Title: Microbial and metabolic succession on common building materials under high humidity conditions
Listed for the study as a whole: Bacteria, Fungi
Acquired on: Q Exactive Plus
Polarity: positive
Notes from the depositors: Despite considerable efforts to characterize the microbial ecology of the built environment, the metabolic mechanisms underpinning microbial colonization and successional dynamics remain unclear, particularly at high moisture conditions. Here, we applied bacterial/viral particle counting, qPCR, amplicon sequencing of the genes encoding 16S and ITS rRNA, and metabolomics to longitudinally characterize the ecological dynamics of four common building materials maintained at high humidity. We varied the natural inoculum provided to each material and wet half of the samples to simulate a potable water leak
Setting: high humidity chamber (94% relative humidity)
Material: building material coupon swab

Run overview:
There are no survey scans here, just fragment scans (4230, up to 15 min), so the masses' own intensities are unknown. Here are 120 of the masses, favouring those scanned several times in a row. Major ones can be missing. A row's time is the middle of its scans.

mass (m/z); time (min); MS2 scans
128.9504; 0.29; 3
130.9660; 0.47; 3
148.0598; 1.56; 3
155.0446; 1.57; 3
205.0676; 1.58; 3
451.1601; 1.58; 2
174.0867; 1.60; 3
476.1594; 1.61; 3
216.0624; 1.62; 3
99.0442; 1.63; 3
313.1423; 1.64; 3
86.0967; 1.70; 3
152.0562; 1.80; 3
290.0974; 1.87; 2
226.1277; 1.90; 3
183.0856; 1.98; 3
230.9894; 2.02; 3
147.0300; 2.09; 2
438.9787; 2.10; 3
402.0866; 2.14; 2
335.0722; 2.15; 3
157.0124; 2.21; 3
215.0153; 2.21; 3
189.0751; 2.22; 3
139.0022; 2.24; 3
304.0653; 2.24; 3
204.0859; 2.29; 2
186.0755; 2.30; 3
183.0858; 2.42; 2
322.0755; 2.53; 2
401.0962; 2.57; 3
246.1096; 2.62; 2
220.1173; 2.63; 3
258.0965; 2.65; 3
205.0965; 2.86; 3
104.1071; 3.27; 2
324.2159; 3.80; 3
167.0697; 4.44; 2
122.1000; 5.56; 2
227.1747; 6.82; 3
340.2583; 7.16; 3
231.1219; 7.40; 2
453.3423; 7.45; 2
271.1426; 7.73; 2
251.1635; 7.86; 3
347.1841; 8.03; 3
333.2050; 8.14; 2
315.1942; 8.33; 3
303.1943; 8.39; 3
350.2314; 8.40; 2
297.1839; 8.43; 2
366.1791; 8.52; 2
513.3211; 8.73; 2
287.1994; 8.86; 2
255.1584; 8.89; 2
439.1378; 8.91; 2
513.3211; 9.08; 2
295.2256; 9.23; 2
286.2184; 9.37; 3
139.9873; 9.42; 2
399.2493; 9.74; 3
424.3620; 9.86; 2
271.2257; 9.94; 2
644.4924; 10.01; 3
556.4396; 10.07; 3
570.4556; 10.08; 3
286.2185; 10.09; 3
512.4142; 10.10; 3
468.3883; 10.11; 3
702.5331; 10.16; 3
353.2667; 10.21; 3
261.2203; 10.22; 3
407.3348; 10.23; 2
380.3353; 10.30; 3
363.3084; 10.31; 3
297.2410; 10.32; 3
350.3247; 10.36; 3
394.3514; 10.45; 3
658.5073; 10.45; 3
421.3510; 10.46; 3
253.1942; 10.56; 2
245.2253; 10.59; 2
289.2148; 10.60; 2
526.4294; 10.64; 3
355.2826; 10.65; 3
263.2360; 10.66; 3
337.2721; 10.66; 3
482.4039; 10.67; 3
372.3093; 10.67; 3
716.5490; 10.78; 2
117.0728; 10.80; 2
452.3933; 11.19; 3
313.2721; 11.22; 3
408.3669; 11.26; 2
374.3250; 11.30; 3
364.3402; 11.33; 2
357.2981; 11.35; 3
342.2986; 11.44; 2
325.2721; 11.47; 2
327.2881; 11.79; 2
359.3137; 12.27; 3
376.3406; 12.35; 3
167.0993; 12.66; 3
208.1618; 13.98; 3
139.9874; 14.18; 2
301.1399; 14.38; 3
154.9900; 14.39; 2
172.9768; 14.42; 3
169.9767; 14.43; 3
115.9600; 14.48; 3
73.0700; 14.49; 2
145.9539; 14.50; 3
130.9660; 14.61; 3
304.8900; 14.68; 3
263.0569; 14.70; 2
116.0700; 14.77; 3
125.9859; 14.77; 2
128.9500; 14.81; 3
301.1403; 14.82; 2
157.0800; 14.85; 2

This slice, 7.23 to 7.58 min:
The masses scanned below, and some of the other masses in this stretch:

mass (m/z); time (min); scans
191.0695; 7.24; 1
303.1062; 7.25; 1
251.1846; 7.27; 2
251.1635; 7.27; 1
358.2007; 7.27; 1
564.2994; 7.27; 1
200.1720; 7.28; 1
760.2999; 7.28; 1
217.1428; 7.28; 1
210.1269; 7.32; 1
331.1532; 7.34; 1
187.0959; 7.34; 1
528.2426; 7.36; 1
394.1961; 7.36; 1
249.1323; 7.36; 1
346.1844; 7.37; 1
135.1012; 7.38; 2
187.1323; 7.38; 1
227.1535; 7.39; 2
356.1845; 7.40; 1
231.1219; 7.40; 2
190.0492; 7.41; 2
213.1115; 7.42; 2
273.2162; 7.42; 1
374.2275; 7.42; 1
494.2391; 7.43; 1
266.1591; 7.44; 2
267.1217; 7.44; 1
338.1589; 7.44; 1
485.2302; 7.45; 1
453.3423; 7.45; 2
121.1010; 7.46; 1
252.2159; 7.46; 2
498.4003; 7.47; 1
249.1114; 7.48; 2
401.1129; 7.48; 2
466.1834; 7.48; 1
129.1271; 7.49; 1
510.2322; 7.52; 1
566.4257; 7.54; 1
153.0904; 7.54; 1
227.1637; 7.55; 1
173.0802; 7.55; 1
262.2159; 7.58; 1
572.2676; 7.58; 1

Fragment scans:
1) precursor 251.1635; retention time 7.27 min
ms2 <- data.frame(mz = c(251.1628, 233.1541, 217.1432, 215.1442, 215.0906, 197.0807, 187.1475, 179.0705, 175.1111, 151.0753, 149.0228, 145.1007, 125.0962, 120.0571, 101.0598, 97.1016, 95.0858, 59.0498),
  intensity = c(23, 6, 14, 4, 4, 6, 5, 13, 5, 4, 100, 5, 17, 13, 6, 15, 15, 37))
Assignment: Likely formula C15H22O3 ([M+H]+, ion C15H23O3+).

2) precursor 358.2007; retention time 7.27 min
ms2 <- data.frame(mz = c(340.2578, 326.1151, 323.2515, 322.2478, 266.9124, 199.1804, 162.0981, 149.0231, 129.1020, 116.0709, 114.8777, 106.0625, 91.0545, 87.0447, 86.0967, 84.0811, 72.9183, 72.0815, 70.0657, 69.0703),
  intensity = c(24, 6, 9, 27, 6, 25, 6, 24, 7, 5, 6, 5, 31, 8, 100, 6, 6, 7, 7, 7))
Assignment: Best ion formula, uncertain: C21H28NO4+. A better scan would help confirm this.
Peaks:
  149.0231 = C8H5O3+
  116.0709 = C5H10NO2+
  91.0545 = C7H7+
  87.0447 = C4H7O2+
  86.0967 = C5H12N+
  84.0811 = C5H10N+
  72.0815 = C4H10N+
  70.0657 = C4H8N+
  69.0703 = C5H9+

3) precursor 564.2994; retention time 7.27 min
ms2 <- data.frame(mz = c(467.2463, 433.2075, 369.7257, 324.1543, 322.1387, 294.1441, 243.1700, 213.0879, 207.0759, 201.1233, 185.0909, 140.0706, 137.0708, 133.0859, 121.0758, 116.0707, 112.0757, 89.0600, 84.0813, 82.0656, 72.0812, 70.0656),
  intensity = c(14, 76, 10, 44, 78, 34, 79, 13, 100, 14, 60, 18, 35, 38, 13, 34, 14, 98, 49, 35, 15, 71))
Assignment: [M+H]+ of C27H41N5O8; a weak lead is CCC(C)C1NC(=O)C2CCCCN2C(=O)C2CCCN2C(=O)CC(C(=O)O)NC(=O)C2CC(CCN2)OC1=O or something close to it.
Peaks:
  433.2075 = C21H29N4O6+ (loss of C6H13NO2)
  324.1543 = C15H22N3O5+
  322.1387 = C15H20N3O5+
  294.1441 = C14H20N3O4+
  243.1700 = C12H23N2O3+
  207.0759 = C10H11N2O3+
  201.1233 = C9H17N2O3+
  140.0706 = C7H10NO2+
  137.0708 = C7H9N2O+
  121.0758 = C7H9N2+
  116.0707 = C5H10NO2+
  112.0757 = C6H10NO+
  84.0813 = C5H10N+
  82.0656 = C5H8N+
  72.0812 = C4H10N+
  70.0656 = C4H8N+
Structure candidates for C27H41N5O8 [M+H]+, most likely first:
  CCC(C)C1NC(=O)C2CCCCN2C(=O)C2CCCN2C(=O)CC(C(=O)O)NC(=O)C2CC(CCN2)OC1=O (0.23)
  not listed (0.77)

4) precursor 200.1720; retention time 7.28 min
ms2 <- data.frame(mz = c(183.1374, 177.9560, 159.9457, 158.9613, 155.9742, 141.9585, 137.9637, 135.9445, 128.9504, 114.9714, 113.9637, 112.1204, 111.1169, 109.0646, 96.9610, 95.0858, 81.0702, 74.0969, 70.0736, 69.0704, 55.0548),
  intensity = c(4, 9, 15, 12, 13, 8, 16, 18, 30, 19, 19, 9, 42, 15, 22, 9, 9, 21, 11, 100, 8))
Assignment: Ion formula C12H23O2+; adduct and structure open. The selected precursor is its M+1 isotope peak.

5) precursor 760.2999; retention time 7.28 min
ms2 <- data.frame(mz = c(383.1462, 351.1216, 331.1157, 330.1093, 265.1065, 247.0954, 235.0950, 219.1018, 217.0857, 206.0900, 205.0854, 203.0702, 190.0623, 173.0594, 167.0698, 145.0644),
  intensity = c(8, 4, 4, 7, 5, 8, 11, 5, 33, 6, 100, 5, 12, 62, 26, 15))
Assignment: [M+NH4]+, C34H46O18, COc1cc(C2OCC3C(c4cc(OC)c(OC5OC(CO)C(O)C(O)C5O)c(OC)c4)OCC23)cc(OC)c1OC1OC(CO)C(O)C(O)C1O, Eleutheroside E [level 2] Stereochemistry is not determined. (Lignans, neolignans and related compounds / Lignan glycosides).
Peaks:
  351.1216 = C21H19O5+
  265.1065 = C14H17O5+
  247.0954 = C14H15O4+
  219.1018 = C13H15O3+
  217.0857 = C13H13O3+
  205.0854 = C12H13O3+
  203.0702 = C12H11O3+
  190.0623 = C11H10O3+•
  173.0594 = C11H9O2+
  167.0698 = C9H11O3+

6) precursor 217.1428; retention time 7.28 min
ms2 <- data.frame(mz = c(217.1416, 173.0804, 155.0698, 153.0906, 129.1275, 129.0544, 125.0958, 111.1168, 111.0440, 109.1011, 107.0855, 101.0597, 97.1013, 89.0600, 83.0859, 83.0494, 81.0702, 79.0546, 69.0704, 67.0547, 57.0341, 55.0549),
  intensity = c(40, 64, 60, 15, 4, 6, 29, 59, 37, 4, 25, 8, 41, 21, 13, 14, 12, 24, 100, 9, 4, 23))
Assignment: Likely formula C11H20O4 ([M+H]+, ion C11H21O4+).
Peaks:
  217.1416 = C11H21O4+ precursor
  173.0804 = C8H13O4+ (loss of C3H8)
  155.0698 = C8H11O3+
  153.0906 = C9H13O2+
  129.1275 = C8H17O+ (loss of C3H4O3)
  129.0544 = C6H9O3+ (loss of C5H12O)
  125.0958 = C8H13O+ (loss of C3H8O3)
  111.1168 = C8H15+ (loss of C3H6O4)
  111.0440 = C6H7O2+
  109.1011 = C8H13+ (loss of C3H8O4)
  107.0855 = C8H11+
  101.0597 = C5H9O2+ (loss of C6H12O2)
  97.1013 = C7H13+ (loss of C4H8O4)
  89.0600 = C4H9O2+ (loss of C7H12O2)
  83.0859 = C6H11+ (loss of C5H10O4)
  83.0494 = C5H7O+ (loss of C6H14O3)
  81.0702 = C6H9+ (loss of C5H12O4)
  79.0546 = C6H7+
  69.0704 = C5H9+ (loss of C6H12O4)
  67.0547 = C5H7+ (loss of C6H14O4)
  57.0341 = C3H5O+ (loss of C8H16O3)
  55.0549 = C4H7+ (loss of C7H14O4)

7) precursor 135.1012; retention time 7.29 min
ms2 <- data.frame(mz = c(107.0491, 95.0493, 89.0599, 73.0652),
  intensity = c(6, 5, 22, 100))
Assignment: Likely 2-(2-Ethoxyethoxy)ethanol, CCOCCOCCO (C6H14O3, [M+H]+). Class: Organooxygen compounds.
Peaks:
  89.0599 = C4H9O2+ (loss of C2H6O)
  73.0652 = C4H9O+ (piece *CCOCC)
Structure candidates for C6H14O3 [M+H]+, most likely first:
  2-(2-Ethoxyethoxy)ethanol, CCOCCOCCO (0.80)
  not listed (0.20)

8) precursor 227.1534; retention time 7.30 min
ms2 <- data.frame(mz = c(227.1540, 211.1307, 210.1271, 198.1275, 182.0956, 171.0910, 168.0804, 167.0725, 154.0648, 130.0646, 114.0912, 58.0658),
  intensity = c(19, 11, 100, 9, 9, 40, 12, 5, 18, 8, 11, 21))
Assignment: Likely formula C15H18N2 ([M+H]+, ion C15H19N2+).
Peaks:
  227.1540 = C15H19N2+ precursor
  210.1271 = C15H16N+ (loss of NH3)
  198.1275 = C14H16N+ (loss of CH3N)
  182.0956 = C13H12N+ (loss of C2H7N)
  171.0910 = C11H11N2+ (loss of C4H8)
  168.0804 = C12H10N+ (loss of C3H9N)
  154.0648 = C11H8N+ (loss of C4H11N)
  130.0646 = C9H8N+ (loss of C6H11N)
  58.0658 = C3H8N+ (loss of C12H11N)
Structure candidates for C15H18N2 [M+H]+, most likely first:
  CC(C)=CC1NCCc2c[nH]c3cccc1c23 (0.39)
  CC(C)=CC1c2cccc3[nH]cc(c23)CC1N (in silico) (0.03)
  not listed (0.58)

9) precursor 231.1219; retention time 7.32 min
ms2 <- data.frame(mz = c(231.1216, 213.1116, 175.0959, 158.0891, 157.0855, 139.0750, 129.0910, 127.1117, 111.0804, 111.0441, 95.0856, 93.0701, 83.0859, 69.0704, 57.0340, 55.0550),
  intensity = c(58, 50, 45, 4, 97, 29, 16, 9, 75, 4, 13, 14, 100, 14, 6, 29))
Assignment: Ion formula C11H19O5+; adduct and structure open.
Peaks:
  231.1216 = C11H19O5+ precursor
  213.1116 = C11H17O4+ (loss of H2O)
  175.0959 = C8H15O4+ (loss of C3H4O)
  157.0855 = C8H13O3+ (loss of C3H6O2)
  139.0750 = C8H11O2+ (loss of C3H8O3)
  129.0910 = C7H13O2+ (loss of C4H6O3)
  127.1117 = C8H15O+ (loss of C3H4O4)
  111.0804 = C7H11O+ (loss of C4H8O4)
  111.0441 = C6H7O2+ (loss of C5H12O3)
  95.0856 = C7H11+ (loss of C4H8O5)
  93.0701 = C7H9+ (loss of C4H10O5)
  83.0859 = C6H11+ (loss of C5H8O5)
  69.0704 = C5H9+ (loss of C6H10O5)
  57.0340 = C3H5O+ (loss of C8H14O4)
  55.0550 = C4H7+ (loss of C7H12O5)

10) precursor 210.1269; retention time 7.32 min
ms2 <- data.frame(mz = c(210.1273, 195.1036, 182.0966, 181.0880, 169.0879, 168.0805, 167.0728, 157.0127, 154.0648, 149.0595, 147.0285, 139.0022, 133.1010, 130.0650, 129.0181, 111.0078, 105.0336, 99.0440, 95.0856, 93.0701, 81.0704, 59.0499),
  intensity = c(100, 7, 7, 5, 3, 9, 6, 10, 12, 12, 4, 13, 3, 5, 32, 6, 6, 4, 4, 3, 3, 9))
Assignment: Comes out with scan 8, and the two masses fit one molecule, C15H18N2, as [M+H]+ there and [M+H-NH3]+ here. That would make the ion C15H16N+.

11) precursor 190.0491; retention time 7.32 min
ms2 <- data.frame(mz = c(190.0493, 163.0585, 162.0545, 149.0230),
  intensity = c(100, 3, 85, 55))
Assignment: Ion formula C10H8NO3+; adduct and structure open.
Peaks:
  190.0493 = C10H8NO3+ precursor
  162.0545 = C9H8NO2+ (loss of CO)
  149.0230 = C8H5O3+ (loss of C2H3N)

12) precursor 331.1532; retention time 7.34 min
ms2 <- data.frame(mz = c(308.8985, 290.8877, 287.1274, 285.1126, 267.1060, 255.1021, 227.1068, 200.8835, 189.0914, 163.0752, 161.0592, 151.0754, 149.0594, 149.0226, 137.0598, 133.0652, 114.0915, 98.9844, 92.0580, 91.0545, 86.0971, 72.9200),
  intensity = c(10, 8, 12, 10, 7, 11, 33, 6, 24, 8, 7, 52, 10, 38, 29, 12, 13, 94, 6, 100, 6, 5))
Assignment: Likely formula C19H22O5 ([M+H]+, ion C19H23O5+).
Peaks:
  287.1274 = C17H19O4+ (loss of C2H4O)
  285.1126 = C17H17O4+ (loss of C2H6O)
  255.1021 = C16H15O3+ (loss of C3H8O2)
  227.1068 = C15H15O2+ (loss of C4H8O3)
  189.0914 = C12H13O2+ (loss of C7H10O3)
  163.0752 = C10H11O2+ (loss of C9H12O3)
  161.0592 = C10H9O2+ (loss of C9H14O3)
  151.0754 = C9H11O2+ (loss of C10H12O3)
  149.0594 = C9H9O2+ (loss of C10H14O3)
  149.0226 = C8H5O3+ (loss of C11H18O2)
  137.0598 = C8H9O2+ (loss of C11H14O3)
  133.0652 = C9H9O+ (loss of C10H14O4)
  91.0545 = C7H7+

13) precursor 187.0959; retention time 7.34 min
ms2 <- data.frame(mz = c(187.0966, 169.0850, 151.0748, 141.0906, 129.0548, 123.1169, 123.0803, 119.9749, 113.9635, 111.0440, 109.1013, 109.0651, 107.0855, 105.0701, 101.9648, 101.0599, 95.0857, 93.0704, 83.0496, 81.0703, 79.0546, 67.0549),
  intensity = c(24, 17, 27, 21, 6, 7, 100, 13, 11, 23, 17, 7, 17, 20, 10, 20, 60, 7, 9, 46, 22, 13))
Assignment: Likely formula C9H14O4 ([M+H]+, ion C9H15O4+).
Peaks:
  187.0966 = C9H15O4+ precursor
  169.0850 = C9H13O3+ (loss of H2O)
  151.0748 = C9H11O2+ (loss of 2 H2O)
  141.0906 = C8H13O2+ (loss of CH2O2)
  129.0548 = C6H9O3+ (loss of C3H6O)
  123.0803 = C8H11O+ (loss of CH2O2 + H2O)
  111.0440 = C6H7O2+ (loss of C3H8O2)
  109.1013 = C8H13+ (loss of CH2O4)
  109.0651 = C7H9O+ (loss of C2H6O3)
  107.0855 = C8H11+ (loss of CH4O4)
  105.0701 = C8H9+
  101.0599 = C5H9O2+ (loss of C4H6O2)
  95.0857 = C7H11+ (loss of C2H4O4)
  93.0704 = C7H9+ (loss of C2H6O4)
  83.0496 = C5H7O+ (loss of C4H8O3)
  81.0703 = C6H9+ (loss of C3H6O4)
  79.0546 = C6H7+ (loss of C3H8O4)
  67.0549 = C5H7+ (loss of C4H8O4)

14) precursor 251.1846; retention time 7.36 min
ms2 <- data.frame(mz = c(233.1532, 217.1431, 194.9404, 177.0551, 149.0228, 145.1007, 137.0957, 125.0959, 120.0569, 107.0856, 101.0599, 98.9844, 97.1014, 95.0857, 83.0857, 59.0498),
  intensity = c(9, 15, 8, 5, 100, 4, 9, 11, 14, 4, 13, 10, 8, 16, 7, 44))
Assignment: Best ion formula, uncertain: C12H27O5+. A better scan would help confirm this.

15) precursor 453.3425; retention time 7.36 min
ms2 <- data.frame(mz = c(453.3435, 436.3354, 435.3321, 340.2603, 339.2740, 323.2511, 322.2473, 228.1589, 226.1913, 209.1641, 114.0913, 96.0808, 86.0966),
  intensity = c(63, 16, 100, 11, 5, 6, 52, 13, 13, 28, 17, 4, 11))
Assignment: Tentatively O=C1CCCCCNC(=O)CCCCCNC(=O)CCCCCNC(=O)CCCCCN1 (C24H44N4O4, [M+H]+). Class: Lactams.
Peaks:
  453.3435 = C24H45N4O4+ precursor
  435.3321 = C24H43N4O3+ (loss of H2O)
  339.2740 = C18H35N4O2+ (loss of C6H10O2)
  322.2473 = C18H32N3O2+ (loss of C6H13NO2)
  228.1589 = C12H22NO3+
  226.1913 = C12H24N3O+
  209.1641 = C12H21N2O+
  114.0913 = C6H12NO+
  96.0808 = C6H10N+
  86.0966 = C5H12N+
Structure candidates for C24H44N4O4 [M+H]+, most likely first:
  O=C1CCCCCNC(=O)CCCCCNC(=O)CCCCCNC(=O)CCCCCN1 (0.64)
  not listed (0.36)

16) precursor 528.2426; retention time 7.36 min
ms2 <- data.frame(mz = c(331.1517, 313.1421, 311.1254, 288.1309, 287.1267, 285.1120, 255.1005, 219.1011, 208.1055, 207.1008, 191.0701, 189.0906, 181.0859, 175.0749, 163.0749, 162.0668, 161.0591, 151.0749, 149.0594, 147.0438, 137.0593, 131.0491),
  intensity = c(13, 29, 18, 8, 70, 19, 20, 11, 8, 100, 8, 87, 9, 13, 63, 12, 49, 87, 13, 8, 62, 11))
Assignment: Likely formula C25H34O11 ([M+NH4]+, ion C25H38NO11+).
Peaks:
  287.1267 = C17H19O4+
  285.1120 = C17H17O4+
  255.1005 = C16H15O3+
  219.1011 = C13H15O3+
  207.1008 = C12H15O3+
  191.0701 = C11H11O3+
  189.0906 = C12H13O2+
  181.0859 = C10H13O3+
  175.0749 = C11H11O2+
  163.0749 = C10H11O2+
  162.0668 = C10H10O2+•
  161.0591 = C10H9O2+
  151.0749 = C9H11O2+
  149.0594 = C9H9O2+
  147.0438 = C9H7O2+
  137.0593 = C8H9O2+
  131.0491 = C9H7O+

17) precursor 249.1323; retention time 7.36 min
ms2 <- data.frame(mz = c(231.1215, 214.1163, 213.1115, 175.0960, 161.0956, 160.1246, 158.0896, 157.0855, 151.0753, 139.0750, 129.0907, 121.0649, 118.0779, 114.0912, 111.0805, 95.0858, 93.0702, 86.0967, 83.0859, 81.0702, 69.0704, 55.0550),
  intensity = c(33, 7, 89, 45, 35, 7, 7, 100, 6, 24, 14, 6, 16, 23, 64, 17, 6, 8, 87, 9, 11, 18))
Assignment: Tentatively the lipid MG 8:1;O2 (C11H20O6, [M+H]+).
Peaks:
  231.1215 = C11H19O5+ (loss of H2O)
  213.1115 = C11H17O4+ (loss of 2 H2O)
  175.0960 = C8H15O4+ (loss of C3H6O2)
  157.0855 = C8H13O3+ (loss of C3H8O3)
  151.0753 = C9H11O2+
  139.0750 = C8H11O2+
  129.0907 = C7H13O2+ (loss of C4H8O4)
  121.0649 = C8H9O+
  118.0779 = C9H10+•
  111.0805 = C7H11O+ (loss of C4H10O5)
  95.0858 = C7H11+ (loss of C4H10O6)
  93.0702 = C7H9+
  83.0859 = C6H11+ (loss of C5H10O6)
  81.0702 = C6H9+ (loss of C5H12O6)
  69.0704 = C5H9+ (loss of C6H12O6)
  55.0550 = C4H7+ (loss of C7H14O6)

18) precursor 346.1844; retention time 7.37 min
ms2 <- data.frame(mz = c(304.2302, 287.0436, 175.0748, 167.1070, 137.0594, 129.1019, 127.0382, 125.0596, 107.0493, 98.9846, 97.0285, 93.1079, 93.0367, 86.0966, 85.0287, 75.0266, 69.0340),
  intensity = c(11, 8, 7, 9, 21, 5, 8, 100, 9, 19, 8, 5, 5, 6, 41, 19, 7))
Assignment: Best ion formula, uncertain: C16H28NO7+.
Peaks:
  175.0748 = C11H11O2+
  167.1070 = C10H15O2+ (loss of C6H13NO5)
  137.0594 = C8H9O2+
  127.0382 = C6H7O3+
  125.0596 = C7H9O2+
  107.0493 = C7H7O+
  97.0285 = C5H5O2+
  85.0287 = C4H5O2+
  69.0340 = C4H5O+

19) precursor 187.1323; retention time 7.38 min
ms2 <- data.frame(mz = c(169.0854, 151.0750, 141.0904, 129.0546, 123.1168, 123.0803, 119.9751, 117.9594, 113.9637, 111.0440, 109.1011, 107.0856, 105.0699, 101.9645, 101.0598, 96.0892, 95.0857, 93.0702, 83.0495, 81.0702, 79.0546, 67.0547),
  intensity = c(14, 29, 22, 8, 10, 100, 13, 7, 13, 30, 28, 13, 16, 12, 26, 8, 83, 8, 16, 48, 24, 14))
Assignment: Likely formula C10H18O3 ([M+H]+, ion C10H19O3+).
Peaks:
  141.0904 = C8H13O2+ (loss of C2H6O)
  129.0546 = C6H9O3+ (loss of C4H10)
  123.1168 = C9H15+ (loss of CH2O2 + H2O)
  123.0803 = C8H11O+
  109.1011 = C8H13+ (loss of C2H6O3)
  107.0856 = C8H11+
  105.0699 = C8H9+
  101.0598 = C5H9O2+ (loss of C5H10O)
  95.0857 = C7H11+ (loss of C3H8O3)
  93.0702 = C7H9+
  83.0495 = C5H7O+ (loss of C5H12O2)
  81.0702 = C6H9+ (loss of C4H10O3)
  79.0546 = C6H7+
  67.0547 = C5H7+ (loss of C5H12O3)

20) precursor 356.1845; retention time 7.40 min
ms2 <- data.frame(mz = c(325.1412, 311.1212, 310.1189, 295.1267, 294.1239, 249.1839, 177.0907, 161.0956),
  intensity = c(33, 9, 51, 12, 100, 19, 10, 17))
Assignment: Ion formula C21H26NO4+; adduct and structure open. Class: Aporphines.
Peaks:
  310.1189 = C19H18O4+•
  294.1239 = C19H18O3+•
  177.0907 = C11H13O2+ (loss of C10H13NO2)
  161.0956 = C11H13O+ (loss of C10H13NO3)

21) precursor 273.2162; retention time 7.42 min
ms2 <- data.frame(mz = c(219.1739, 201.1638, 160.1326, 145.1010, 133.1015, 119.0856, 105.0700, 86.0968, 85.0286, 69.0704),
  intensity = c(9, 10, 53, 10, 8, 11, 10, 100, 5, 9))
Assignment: Likely formula C14H28N2O3 ([M+H]+, ion C14H29N2O3+). Class: Carboxylic acids and derivatives.
Peaks:
  160.1326 = C8H18NO2+ (loss of C6H11NO)
  145.1010 = C11H13+
  133.1015 = C10H13+
  119.0856 = C9H11+
  105.0700 = C8H9+
  86.0968 = C5H12N+ (loss of C9H17NO3)
  85.0286 = C4H5O2+ (loss of C10H24N2O)
  69.0704 = C5H9+

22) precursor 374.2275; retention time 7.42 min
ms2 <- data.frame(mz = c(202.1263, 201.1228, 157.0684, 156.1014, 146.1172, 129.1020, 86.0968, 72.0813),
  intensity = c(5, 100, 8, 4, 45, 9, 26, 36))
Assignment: Likely formula C17H31N3O6 ([M+H]+, ion C17H32N3O6+). Class: Polypeptides.
Peaks:
  201.1228 = C9H17N2O3+ (loss of C8H15NO3)
  156.1014 = C8H14NO2+
  146.1172 = C7H16NO2+
  129.1020 = C6H13N2O+
  86.0968 = C5H12N+
  72.0813 = C4H10N+

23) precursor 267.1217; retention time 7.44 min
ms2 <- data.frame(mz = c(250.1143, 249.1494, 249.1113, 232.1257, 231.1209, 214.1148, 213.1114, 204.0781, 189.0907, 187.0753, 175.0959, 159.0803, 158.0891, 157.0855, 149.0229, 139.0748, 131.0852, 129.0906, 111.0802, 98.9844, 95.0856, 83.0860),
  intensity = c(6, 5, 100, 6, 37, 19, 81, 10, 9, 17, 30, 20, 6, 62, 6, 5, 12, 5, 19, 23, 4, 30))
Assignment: Likely formula C14H18O5 ([M+H]+, ion C14H19O5+).
Peaks:
  249.1113 = C14H17O4+ (loss of H2O)
  213.1114 = C11H17O4+ (loss of C3H2O)
  204.0781 = C12H12O3+•
  189.0907 = C12H13O2+ (loss of C2H6O3)
  187.0753 = C12H11O2+
  175.0959 = C8H15O4+ (loss of C6H4O)
  159.0803 = C11H11O+ (loss of C3H8O4)
  157.0855 = C8H13O3+ (loss of C6H6O2)
  149.0229 = C8H5O3+ (loss of C6H14O2)
  139.0748 = C8H11O2+ (loss of C6H8O3)
  131.0852 = C10H11+ (loss of C4H8O5)
  129.0906 = C7H13O2+ (loss of C7H6O3)
  111.0802 = C7H11O+ (loss of C7H8O4)
  95.0856 = C7H11+ (loss of C7H8O5)
  83.0860 = C6H11+ (loss of C8H8O5)
Structure candidates for C14H18O5 [M+H]+, most likely first:
  3-methoxyl-botryosphaerone D, CCc1c(OC)cc2c(c1O)C(=O)CC(OC)C2O (0.09)
  COc1cc2c(c(O)c1C(C)OC)C(=O)CCC2O (0.03)
  not listed (0.88)

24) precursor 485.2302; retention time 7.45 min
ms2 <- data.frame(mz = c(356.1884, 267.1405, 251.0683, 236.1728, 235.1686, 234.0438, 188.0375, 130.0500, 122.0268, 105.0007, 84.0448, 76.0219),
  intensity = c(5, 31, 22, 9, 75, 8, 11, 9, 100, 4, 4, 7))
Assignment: Small ions: 130.0500 C5H8NO3+. Candidate ion formulas, none certain: C23H37N2O7S+, score 0.46. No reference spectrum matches.

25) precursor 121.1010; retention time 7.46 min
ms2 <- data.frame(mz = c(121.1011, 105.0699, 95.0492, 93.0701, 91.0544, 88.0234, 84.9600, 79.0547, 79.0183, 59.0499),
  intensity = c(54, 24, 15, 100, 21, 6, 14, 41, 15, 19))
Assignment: Ion formula C9H13+; adduct and structure open.
Peaks:
  121.1011 = C9H13+ precursor
  105.0699 = C8H9+ (loss of CH4)
  93.0701 = C7H9+ (loss of C2H4)
  91.0544 = C7H7+ (loss of C2H6)
  79.0547 = C6H7+ (loss of C3H6)
Structure candidates for C9H14O [M+H-H2O]+, most likely first:
  2-methylocta-3,5,7-trien-2-ol, C=CC=CC=CC(C)(C)O (0.04)
  nona-3,5,7-trien-2-ol, CC=CC=CC=CC(C)O (0.04)
  2,6-dimethylhept-5-en-3-yn-2-ol, CC(C)=CC#CC(C)(C)O (0.04)
  not listed (0.88)

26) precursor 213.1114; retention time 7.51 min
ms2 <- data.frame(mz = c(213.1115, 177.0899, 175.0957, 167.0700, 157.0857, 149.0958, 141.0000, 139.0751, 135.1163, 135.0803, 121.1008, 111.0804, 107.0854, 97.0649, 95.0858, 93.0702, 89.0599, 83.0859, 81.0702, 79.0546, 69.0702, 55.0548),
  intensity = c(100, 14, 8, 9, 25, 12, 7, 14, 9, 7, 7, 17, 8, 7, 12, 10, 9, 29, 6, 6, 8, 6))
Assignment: Elutes with scan 17, and the two masses fit one molecule, C11H20O6, as [M+H]+ there and [M+H-2H2O]+ here. So this ion is probably C11H17O4+.
Peaks:
  213.1115 = C11H17O4+ precursor
  177.0899 = C11H13O2+ (loss of 2 H2O)
  175.0957 = C8H15O4+ (loss of C3H2)
  167.0700 = C9H11O3+ (loss of C2H6O)
  157.0857 = C8H13O3+ (loss of C3H4O)
  149.0958 = C10H13O+ (loss of CH2O2 + H2O)
  139.0751 = C8H11O2+ (loss of C3H6O2)
  135.1163 = C10H15+ (loss of CH2O4)
  135.0803 = C9H11O+ (loss of C2H6O3)
  121.1008 = C9H13+ (loss of C2H4O4)
  111.0804 = C7H11O+ (loss of C4H6O3)
  107.0854 = C8H11+ (loss of C3H6O4)
  97.0649 = C6H9O+ (loss of C5H8O3)
  95.0858 = C7H11+ (loss of C4H6O4)
  93.0702 = C7H9+ (loss of C4H8O4)
  89.0599 = C4H9O2+ (loss of C7H8O2)
  83.0859 = C6H11+ (loss of C5H6O4)
  81.0702 = C6H9+ (loss of C5H8O4)
  79.0546 = C6H7+ (loss of C5H10O4)
  69.0702 = C5H9+ (loss of C6H8O4)
  55.0548 = C4H7+ (loss of C7H10O4)

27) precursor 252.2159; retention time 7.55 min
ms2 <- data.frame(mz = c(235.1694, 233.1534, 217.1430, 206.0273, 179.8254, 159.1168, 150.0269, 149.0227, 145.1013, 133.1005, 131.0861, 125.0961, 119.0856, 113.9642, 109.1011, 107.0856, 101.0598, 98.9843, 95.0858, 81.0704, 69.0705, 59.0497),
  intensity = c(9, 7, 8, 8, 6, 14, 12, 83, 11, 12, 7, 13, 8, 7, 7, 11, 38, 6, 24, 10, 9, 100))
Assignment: Best ion formula, uncertain: C12H30NO4+. This spectrum alone may not be enough to confirm it.
Peaks:
  133.1005 = C10H13+
  125.0961 = C8H13O+
  119.0856 = C9H11+
  109.1011 = C8H13+
  107.0856 = C8H11+
  101.0598 = C5H9O2+
  95.0858 = C7H11+
  81.0704 = C6H9+
  69.0705 = C5H9+
  59.0497 = C3H7O+

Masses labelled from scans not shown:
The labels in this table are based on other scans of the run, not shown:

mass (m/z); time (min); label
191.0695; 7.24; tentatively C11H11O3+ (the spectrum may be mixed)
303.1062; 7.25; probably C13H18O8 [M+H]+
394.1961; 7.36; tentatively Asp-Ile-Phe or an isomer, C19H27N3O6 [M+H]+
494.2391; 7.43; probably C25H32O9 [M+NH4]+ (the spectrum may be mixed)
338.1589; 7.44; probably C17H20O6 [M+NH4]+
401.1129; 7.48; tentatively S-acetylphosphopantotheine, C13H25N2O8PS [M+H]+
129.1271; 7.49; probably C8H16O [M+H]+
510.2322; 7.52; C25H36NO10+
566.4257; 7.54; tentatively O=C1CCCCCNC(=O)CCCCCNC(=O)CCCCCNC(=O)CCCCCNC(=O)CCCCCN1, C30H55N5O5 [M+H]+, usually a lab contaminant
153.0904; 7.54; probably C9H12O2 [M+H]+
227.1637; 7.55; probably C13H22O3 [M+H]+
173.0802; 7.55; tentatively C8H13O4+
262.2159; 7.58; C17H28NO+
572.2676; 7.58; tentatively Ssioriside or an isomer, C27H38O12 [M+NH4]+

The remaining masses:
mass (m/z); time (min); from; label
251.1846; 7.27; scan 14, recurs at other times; tentatively C12H27O5+ (perhaps background, or a peak's tail)
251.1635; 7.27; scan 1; probably C15H22O3 [M+H]+
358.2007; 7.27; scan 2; tentatively C21H28NO4+
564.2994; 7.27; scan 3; tentatively CCC(C)C1NC(=O)C2CCCCN2C(=O)C2CCCN2C(=O)CC(C(=O)O)NC(=O)C2CC(CCN2)OC1=O or an isomer, C27H41N5O8 [M+H]+
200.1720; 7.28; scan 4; perhaps an isotope peak of C12H23O2+
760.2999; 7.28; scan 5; putatively Eleutheroside E or an isomer, C34H46O18 [M+NH4]+
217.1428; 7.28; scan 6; probably C11H20O4 [M+H]+
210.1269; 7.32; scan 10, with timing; probably [M+H-NH3]+ of the molecule that gives 227.1535 (C15H18N2)
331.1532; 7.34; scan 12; probably C19H22O5 [M+H]+
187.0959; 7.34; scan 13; probably C9H14O4 [M+H]+
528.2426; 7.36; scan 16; probably C25H34O11 [M+NH4]+
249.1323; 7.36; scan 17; tentatively MG 8:1;O2, C11H20O6 [M+H]+
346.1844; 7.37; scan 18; tentatively C16H28NO7+
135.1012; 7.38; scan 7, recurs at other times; likely 2-(2-Ethoxyethoxy)ethanol, C6H14O3 [M+H]+, usually a lab contaminant (perhaps background, or a peak's tail)
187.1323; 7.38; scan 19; probably C10H18O3 [M+H]+
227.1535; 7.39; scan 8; probably C15H18N2 [M+H]+
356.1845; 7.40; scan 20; C21H26NO4+
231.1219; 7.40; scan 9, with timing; probably [M+H-H2O]+ of the molecule that gives 249.1323 (tentatively MG 8:1;O2)
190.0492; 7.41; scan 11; C10H8NO3+
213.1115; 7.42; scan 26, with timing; probably [M+H-2H2O]+ of the molecule that gives 249.1323 (tentatively MG 8:1;O2)
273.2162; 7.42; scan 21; probably C14H28N2O3 [M+H]+
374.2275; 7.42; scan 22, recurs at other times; probably C17H31N3O6 [M+H]+ (perhaps background, or a peak's tail)
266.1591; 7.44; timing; probably [M+NH4]+ of the molecule that gives 249.1323 (tentatively MG 8:1;O2)
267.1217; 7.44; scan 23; probably C14H18O5 [M+H]+
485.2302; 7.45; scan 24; unassigned
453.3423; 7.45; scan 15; tentatively O=C1CCCCCNC(=O)CCCCCNC(=O)CCCCCNC(=O)CCCCCN1, C24H44N4O4 [M+H]+, usually a lab contaminant
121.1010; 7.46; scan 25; C9H13+
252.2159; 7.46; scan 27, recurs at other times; tentatively C12H30NO4+ (perhaps background, or a peak's tail)
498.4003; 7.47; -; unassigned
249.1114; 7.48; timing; probably [M+H-H2O]+ of the molecule that gives 267.1217 (C14H18O5)
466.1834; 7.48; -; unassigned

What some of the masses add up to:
- At 7.36 min, 4 masses probably come from one molecule, tentatively MG 8:1;O2 (C11H20O6): 249.1323 [M+H]+, 266.1591 [M+NH4]+, 231.1219 [M+H-H2O]+ and 213.1115 [M+H-2H2O]+.
- At 7.39 min, 2 masses probably come from one molecule, C15H18N2: 227.1535 [M+H]+ and 210.1269 [M+H-NH3]+.
- At 7.44 min, 2 masses probably come from one molecule, C14H18O5: 267.1217 [M+H]+ and 249.1114 [M+H-H2O]+.